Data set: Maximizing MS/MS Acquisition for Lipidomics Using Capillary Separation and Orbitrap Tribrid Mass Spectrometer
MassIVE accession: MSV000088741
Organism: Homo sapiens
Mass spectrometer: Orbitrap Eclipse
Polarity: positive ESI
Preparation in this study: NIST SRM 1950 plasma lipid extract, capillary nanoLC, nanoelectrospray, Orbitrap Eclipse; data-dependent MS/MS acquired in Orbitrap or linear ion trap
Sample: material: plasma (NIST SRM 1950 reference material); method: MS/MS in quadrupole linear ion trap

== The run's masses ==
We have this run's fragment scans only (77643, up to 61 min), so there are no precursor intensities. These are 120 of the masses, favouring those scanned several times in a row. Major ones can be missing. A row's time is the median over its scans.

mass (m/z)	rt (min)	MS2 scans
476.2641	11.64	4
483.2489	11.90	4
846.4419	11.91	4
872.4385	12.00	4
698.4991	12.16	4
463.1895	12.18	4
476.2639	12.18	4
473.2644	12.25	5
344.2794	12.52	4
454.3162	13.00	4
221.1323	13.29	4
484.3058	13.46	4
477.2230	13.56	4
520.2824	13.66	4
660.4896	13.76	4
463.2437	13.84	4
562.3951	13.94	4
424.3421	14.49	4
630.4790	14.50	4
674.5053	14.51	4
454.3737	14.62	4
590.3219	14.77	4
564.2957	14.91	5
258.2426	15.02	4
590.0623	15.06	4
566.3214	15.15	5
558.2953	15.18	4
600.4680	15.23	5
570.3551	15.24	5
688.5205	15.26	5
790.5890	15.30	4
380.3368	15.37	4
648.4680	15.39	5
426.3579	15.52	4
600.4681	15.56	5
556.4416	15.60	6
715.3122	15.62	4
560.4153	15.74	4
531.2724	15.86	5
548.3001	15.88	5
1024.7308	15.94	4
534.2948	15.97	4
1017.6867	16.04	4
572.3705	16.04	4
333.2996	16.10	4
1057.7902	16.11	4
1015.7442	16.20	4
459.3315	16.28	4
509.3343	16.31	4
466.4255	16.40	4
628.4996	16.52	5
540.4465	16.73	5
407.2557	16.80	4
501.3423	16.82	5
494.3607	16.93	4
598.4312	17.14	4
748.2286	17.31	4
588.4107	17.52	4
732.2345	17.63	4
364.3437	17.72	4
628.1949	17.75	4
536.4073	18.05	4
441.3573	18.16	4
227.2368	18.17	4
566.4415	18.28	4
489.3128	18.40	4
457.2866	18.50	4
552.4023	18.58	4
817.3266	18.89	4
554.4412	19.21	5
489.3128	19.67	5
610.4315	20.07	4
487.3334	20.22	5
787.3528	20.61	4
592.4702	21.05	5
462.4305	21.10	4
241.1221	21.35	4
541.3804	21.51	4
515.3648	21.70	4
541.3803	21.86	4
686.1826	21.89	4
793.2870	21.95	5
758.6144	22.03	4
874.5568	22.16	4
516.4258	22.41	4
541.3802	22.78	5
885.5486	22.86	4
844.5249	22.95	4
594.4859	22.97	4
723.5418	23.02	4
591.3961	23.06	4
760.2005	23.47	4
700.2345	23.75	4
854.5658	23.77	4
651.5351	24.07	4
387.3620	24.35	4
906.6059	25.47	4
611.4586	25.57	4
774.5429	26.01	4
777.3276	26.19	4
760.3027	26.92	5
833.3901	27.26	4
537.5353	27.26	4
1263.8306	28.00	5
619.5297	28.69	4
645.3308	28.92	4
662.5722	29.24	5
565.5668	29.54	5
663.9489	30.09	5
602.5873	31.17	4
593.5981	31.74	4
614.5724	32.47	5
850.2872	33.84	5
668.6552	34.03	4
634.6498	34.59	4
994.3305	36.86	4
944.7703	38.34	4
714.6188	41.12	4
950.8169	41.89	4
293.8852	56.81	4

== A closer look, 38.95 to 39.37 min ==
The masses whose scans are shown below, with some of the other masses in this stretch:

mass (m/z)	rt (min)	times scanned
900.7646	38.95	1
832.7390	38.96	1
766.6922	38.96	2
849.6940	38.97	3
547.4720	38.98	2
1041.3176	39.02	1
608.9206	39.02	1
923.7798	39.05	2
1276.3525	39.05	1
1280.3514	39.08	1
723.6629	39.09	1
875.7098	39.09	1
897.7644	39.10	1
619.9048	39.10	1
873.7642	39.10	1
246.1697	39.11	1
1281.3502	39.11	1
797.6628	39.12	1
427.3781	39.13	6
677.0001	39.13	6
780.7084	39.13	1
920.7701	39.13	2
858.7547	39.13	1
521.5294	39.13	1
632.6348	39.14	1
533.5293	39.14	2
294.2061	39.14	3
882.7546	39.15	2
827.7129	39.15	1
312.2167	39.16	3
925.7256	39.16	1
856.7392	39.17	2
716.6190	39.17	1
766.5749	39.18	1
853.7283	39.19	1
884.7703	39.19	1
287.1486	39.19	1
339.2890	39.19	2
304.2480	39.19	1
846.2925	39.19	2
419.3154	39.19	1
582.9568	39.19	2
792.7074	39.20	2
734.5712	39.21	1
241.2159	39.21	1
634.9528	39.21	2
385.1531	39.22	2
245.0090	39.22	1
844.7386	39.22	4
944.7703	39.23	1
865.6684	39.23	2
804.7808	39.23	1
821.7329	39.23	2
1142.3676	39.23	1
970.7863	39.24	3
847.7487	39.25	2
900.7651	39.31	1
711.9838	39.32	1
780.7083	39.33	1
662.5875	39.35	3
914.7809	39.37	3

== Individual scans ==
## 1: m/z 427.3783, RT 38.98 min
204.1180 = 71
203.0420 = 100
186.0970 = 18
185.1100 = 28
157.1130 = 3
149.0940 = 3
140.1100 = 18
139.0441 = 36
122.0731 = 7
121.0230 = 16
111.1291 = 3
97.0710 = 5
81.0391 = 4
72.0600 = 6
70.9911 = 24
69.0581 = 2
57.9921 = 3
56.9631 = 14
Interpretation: The ion is C26H51O4+. This scan alone may not settle the call. Much of the strong signal is not assigned to this ion.

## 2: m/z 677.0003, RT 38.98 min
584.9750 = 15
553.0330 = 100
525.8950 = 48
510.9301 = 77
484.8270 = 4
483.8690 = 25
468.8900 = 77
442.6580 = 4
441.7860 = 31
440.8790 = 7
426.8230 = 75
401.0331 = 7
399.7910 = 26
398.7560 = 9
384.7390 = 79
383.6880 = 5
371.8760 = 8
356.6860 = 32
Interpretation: Reads as inorganic or metal-containing ion.

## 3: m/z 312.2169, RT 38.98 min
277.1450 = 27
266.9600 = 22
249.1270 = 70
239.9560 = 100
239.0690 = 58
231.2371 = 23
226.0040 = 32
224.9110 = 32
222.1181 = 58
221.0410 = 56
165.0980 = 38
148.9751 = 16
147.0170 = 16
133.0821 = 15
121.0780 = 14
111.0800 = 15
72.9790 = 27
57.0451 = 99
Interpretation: Tentative composition C17H30NO4+. Much of the strong signal is not assigned to this ion.

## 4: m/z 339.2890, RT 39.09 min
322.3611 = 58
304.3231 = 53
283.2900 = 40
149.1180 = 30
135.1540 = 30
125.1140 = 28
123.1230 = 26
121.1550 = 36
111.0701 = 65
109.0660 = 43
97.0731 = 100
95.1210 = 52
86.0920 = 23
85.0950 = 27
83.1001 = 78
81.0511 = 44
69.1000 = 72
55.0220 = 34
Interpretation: Not annotated.

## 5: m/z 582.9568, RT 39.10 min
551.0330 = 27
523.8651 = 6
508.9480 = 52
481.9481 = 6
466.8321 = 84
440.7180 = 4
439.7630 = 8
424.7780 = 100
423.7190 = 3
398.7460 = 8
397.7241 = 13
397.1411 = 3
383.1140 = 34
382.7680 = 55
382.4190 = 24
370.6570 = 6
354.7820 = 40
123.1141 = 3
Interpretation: Reads as inorganic or metal-containing ion.

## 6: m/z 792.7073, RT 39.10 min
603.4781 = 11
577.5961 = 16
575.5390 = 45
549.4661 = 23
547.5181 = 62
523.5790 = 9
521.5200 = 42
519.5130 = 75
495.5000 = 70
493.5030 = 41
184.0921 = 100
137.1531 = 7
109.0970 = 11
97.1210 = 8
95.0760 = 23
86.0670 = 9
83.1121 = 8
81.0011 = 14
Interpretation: Tentative composition C49H94NO6+.

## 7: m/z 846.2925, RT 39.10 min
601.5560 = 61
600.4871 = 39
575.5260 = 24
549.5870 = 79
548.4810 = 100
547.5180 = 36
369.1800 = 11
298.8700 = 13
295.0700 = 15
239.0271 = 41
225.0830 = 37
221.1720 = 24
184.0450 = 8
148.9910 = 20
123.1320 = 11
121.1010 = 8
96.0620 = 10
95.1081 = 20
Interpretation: Unassigned.

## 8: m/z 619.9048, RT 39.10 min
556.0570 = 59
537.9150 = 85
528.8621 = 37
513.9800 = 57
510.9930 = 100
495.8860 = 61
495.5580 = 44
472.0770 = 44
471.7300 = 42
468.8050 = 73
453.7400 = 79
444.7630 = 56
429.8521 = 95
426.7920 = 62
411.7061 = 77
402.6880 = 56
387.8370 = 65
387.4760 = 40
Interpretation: Reads as inorganic or metal-containing ion.

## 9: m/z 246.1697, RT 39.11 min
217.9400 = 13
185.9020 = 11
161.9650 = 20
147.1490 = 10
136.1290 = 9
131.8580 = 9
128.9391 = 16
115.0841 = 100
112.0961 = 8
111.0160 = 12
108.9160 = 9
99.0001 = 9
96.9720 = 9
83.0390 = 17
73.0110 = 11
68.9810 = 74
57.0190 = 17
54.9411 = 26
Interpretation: Tentative composition C12H24NO4+. This scan alone may not settle the call. Much of the strong signal is not assigned to this ion.

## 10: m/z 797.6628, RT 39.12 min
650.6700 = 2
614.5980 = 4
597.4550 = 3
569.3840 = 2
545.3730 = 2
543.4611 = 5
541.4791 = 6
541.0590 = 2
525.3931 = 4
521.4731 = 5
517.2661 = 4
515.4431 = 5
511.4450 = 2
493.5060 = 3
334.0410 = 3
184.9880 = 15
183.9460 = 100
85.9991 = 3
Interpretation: Tentative composition C49H90NaO6+. Another ion of the same compound would help confirm this. Much of the strong signal is not assigned to this ion.

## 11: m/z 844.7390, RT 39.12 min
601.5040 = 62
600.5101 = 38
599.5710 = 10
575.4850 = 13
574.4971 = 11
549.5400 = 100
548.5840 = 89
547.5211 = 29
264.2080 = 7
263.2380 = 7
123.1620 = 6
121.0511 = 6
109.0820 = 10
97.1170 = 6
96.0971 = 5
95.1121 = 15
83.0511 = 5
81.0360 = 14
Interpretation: The ion is C53H98NO6+.

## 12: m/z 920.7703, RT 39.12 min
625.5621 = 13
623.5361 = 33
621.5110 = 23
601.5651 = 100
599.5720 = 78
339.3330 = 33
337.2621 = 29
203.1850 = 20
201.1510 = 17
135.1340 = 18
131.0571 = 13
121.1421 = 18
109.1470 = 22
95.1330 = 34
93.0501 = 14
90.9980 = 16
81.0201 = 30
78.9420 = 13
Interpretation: The ion is C59H102NO6+.

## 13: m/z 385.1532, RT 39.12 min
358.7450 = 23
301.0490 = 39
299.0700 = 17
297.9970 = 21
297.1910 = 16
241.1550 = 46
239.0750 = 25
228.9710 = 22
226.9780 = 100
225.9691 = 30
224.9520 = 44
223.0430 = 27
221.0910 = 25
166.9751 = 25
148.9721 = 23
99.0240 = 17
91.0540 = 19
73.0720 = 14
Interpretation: Unassigned.

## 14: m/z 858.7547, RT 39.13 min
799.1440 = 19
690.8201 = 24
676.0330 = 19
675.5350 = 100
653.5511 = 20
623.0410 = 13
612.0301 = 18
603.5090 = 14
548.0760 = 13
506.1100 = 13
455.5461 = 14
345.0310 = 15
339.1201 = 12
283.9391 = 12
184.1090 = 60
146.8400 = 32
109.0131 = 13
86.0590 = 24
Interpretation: Tentative composition C54H100NO6+. Much of the strong signal is not assigned to this ion.

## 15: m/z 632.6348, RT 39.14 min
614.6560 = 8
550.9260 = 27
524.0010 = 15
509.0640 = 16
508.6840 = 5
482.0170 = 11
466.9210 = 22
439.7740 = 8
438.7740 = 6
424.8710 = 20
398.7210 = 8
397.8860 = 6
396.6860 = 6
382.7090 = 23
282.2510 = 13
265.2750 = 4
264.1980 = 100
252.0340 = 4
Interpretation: Tentative composition C42H82NO2+. This scan alone may not settle the call. Much of the strong signal is not assigned to this ion.

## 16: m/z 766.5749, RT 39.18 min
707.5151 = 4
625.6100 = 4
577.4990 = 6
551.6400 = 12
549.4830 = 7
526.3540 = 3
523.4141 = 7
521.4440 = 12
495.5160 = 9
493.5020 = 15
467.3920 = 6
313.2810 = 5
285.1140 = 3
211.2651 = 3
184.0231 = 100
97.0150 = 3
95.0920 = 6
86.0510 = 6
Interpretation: Tentative composition C44H81NO7P+. This scan alone may not settle the call.

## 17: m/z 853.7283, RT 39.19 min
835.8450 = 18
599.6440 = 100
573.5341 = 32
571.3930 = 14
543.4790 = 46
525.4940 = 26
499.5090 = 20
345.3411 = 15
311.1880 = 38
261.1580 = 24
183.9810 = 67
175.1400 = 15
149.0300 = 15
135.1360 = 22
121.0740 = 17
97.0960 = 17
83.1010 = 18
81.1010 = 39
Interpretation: Tentative composition C55H97O6+. Another ion of the same compound would help confirm this.

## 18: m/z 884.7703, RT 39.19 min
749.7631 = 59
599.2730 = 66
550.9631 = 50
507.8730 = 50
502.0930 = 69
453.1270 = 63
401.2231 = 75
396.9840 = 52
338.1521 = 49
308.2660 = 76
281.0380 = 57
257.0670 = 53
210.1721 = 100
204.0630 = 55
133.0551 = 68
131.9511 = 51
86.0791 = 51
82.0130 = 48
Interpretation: The ion is C56H102NO6+.

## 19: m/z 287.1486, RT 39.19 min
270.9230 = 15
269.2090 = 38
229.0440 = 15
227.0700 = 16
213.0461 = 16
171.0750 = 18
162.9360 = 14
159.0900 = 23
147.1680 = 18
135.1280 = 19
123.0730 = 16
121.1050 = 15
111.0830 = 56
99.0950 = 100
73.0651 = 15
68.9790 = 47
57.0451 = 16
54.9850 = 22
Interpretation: No confident match or formula.

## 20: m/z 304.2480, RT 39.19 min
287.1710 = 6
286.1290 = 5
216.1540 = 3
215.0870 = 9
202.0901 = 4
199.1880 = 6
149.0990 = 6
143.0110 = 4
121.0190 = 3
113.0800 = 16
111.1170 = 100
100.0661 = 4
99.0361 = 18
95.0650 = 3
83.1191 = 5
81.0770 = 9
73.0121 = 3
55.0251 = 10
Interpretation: Tentative composition C16H34NO4+.
Assigned peaks: m/z 111.1170 C8H15+

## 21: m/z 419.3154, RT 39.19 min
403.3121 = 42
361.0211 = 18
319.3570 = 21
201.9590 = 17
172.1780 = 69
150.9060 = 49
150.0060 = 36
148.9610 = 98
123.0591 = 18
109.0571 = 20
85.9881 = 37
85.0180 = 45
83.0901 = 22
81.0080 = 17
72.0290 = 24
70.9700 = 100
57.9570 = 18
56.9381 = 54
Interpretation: Tentative composition C26H43O4+. Much of the strong signal is not assigned to this ion.

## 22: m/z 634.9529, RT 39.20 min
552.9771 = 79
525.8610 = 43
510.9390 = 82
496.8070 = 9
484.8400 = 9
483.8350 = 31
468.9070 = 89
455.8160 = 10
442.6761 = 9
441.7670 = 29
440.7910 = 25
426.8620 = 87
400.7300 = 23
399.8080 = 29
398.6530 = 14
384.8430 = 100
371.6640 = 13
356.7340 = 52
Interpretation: Reads as inorganic or metal-containing ion.

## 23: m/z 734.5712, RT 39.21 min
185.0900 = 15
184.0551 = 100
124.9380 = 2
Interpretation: Tentative composition C40H81NO8P+. This scan alone may not settle the call. Much of the strong signal is not assigned to this ion.

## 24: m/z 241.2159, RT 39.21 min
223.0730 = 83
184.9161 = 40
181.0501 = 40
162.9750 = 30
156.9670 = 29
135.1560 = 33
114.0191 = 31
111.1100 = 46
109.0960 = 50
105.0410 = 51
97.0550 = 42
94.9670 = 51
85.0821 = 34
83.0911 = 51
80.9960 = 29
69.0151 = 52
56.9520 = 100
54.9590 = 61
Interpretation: No confident match or formula.

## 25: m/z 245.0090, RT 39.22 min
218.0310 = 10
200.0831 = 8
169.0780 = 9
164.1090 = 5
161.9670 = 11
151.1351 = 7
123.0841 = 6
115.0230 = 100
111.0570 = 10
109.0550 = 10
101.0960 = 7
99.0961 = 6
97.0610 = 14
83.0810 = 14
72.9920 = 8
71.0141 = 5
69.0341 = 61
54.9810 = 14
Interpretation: No annotation.

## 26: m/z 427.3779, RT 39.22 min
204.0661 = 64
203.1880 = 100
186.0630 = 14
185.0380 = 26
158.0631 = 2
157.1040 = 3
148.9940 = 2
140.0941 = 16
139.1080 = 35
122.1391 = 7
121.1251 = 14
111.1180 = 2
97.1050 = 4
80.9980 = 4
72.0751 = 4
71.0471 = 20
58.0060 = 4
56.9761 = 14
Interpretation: The ion is C26H51O4+. This scan alone may not settle the call. Much of the strong signal is not assigned to this ion.

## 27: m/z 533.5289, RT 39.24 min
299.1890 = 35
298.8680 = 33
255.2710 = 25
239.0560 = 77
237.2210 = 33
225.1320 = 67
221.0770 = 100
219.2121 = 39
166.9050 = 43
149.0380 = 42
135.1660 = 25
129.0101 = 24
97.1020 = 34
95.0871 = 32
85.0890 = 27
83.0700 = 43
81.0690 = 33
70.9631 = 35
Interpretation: Tentative composition C36H69O2+. Much of the strong signal is not assigned to this ion.

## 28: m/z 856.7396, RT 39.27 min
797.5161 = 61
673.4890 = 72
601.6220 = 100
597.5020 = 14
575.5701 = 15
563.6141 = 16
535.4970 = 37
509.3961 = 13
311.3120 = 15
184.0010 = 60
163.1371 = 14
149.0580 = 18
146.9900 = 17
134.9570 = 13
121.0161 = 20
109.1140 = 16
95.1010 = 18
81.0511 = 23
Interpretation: Tentative composition C54H98NO6+.

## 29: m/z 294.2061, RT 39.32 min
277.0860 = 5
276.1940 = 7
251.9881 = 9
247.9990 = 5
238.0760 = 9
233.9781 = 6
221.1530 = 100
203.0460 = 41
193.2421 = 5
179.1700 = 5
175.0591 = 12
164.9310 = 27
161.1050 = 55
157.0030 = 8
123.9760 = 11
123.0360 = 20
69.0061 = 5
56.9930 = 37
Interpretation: The ion is C17H28NO3+.
Structure candidates for C17H27NO3 [M+H]+, most likely first: 0.15 Nobilonine, CC(C)C1C2OC(=O)C1C1CCC(CN(C)C)C1(C)C2=O | 0.85 none of these
Assigned peaks: m/z 221.1530 C14H21O2+ loss of C3H7NO | m/z 276.1940 C17H26NO2+ loss of H2O

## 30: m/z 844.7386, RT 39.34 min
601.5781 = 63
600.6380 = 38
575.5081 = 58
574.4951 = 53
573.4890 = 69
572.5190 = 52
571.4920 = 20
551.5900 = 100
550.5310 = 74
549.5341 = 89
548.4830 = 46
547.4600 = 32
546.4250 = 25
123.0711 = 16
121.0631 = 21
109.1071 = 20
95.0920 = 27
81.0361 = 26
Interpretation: The ion is C53H98NO6+.

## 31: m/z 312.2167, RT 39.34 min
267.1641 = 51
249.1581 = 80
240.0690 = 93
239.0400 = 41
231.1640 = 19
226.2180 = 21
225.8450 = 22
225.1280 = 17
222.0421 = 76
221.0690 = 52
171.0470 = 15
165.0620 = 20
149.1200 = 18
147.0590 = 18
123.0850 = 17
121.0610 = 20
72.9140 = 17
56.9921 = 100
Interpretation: Tentative composition C17H30NO4+. Much of the strong signal is not assigned to this ion.

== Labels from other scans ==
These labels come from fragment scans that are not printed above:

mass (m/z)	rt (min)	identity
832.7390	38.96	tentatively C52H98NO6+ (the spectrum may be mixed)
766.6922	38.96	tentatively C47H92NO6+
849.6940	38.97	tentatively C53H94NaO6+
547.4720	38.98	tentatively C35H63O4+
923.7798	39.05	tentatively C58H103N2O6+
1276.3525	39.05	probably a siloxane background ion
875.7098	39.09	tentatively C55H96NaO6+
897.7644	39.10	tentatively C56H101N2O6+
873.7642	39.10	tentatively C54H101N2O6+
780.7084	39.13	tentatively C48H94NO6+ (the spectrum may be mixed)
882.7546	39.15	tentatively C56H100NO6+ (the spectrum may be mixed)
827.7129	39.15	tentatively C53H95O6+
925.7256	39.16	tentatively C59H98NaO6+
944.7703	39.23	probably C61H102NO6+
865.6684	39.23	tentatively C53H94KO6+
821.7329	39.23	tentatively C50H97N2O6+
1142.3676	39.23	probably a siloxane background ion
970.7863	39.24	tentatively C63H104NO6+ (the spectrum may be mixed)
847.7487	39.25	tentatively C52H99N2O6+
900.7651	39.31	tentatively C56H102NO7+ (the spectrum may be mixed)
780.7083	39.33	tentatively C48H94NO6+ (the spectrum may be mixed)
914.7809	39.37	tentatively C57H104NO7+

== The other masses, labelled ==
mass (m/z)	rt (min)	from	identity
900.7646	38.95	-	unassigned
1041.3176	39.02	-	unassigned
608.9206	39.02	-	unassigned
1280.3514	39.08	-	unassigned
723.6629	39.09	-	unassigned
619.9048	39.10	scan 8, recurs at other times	probably an inorganic or metal-containing ion (perhaps background, or a peak's tail)
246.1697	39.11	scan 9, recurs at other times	tentatively C12H24NO4+ (the spectrum may be mixed) (perhaps background, or a peak's tail)
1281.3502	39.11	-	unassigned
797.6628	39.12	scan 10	tentatively C49H90NaO6+ (the spectrum may be mixed)
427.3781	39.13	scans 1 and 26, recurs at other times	probably C26H51O4+ (the spectrum may be mixed) (perhaps background, or a peak's tail)
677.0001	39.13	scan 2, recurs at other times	probably an inorganic or metal-containing ion (perhaps background, or a peak's tail)
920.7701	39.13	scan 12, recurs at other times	probably C59H102NO6+ (perhaps background, or a peak's tail)
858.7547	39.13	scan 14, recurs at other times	tentatively C54H100NO6+ (the spectrum may be mixed) (perhaps background, or a peak's tail)
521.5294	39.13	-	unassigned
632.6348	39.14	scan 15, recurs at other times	tentatively C42H82NO2+ (the spectrum may be mixed) (perhaps background, or a peak's tail)
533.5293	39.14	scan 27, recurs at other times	tentatively C36H69O2+ (the spectrum may be mixed) (perhaps background, or a peak's tail)
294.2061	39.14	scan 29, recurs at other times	C17H28NO3+ (perhaps background, or a peak's tail)
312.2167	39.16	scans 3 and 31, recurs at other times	tentatively C17H30NO4+ (the spectrum may be mixed) (perhaps background, or a peak's tail)
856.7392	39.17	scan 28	tentatively C54H98NO6+
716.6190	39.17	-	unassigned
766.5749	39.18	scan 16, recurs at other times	tentatively C44H81NO7P+ (perhaps background, or a peak's tail)
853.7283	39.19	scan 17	tentatively C55H97O6+
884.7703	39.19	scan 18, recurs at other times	probably C56H102NO6+ (perhaps background, or a peak's tail)
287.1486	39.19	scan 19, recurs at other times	unassigned (perhaps background, or a peak's tail)
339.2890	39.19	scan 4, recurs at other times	unassigned (perhaps background, or a peak's tail)
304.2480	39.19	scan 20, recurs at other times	tentatively C16H34NO4+ (perhaps background, or a peak's tail)
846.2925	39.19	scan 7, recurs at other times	unassigned (perhaps background, or a peak's tail)
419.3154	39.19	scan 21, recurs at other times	tentatively C26H43O4+ (the spectrum may be mixed) (perhaps background, or a peak's tail)
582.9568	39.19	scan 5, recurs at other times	probably an inorganic or metal-containing ion (perhaps background, or a peak's tail)
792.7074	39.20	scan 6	tentatively C49H94NO6+
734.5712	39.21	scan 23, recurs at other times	tentatively C40H81NO8P+ (the spectrum may be mixed) (perhaps background, or a peak's tail)
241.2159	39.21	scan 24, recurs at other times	unassigned (perhaps background, or a peak's tail)
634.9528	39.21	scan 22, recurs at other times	probably an inorganic or metal-containing ion (perhaps background, or a peak's tail)
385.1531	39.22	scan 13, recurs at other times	unassigned (perhaps background, or a peak's tail)
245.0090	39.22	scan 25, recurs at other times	unassigned (perhaps background, or a peak's tail)
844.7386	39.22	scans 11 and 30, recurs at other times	probably C53H98NO6+ (perhaps background, or a peak's tail)
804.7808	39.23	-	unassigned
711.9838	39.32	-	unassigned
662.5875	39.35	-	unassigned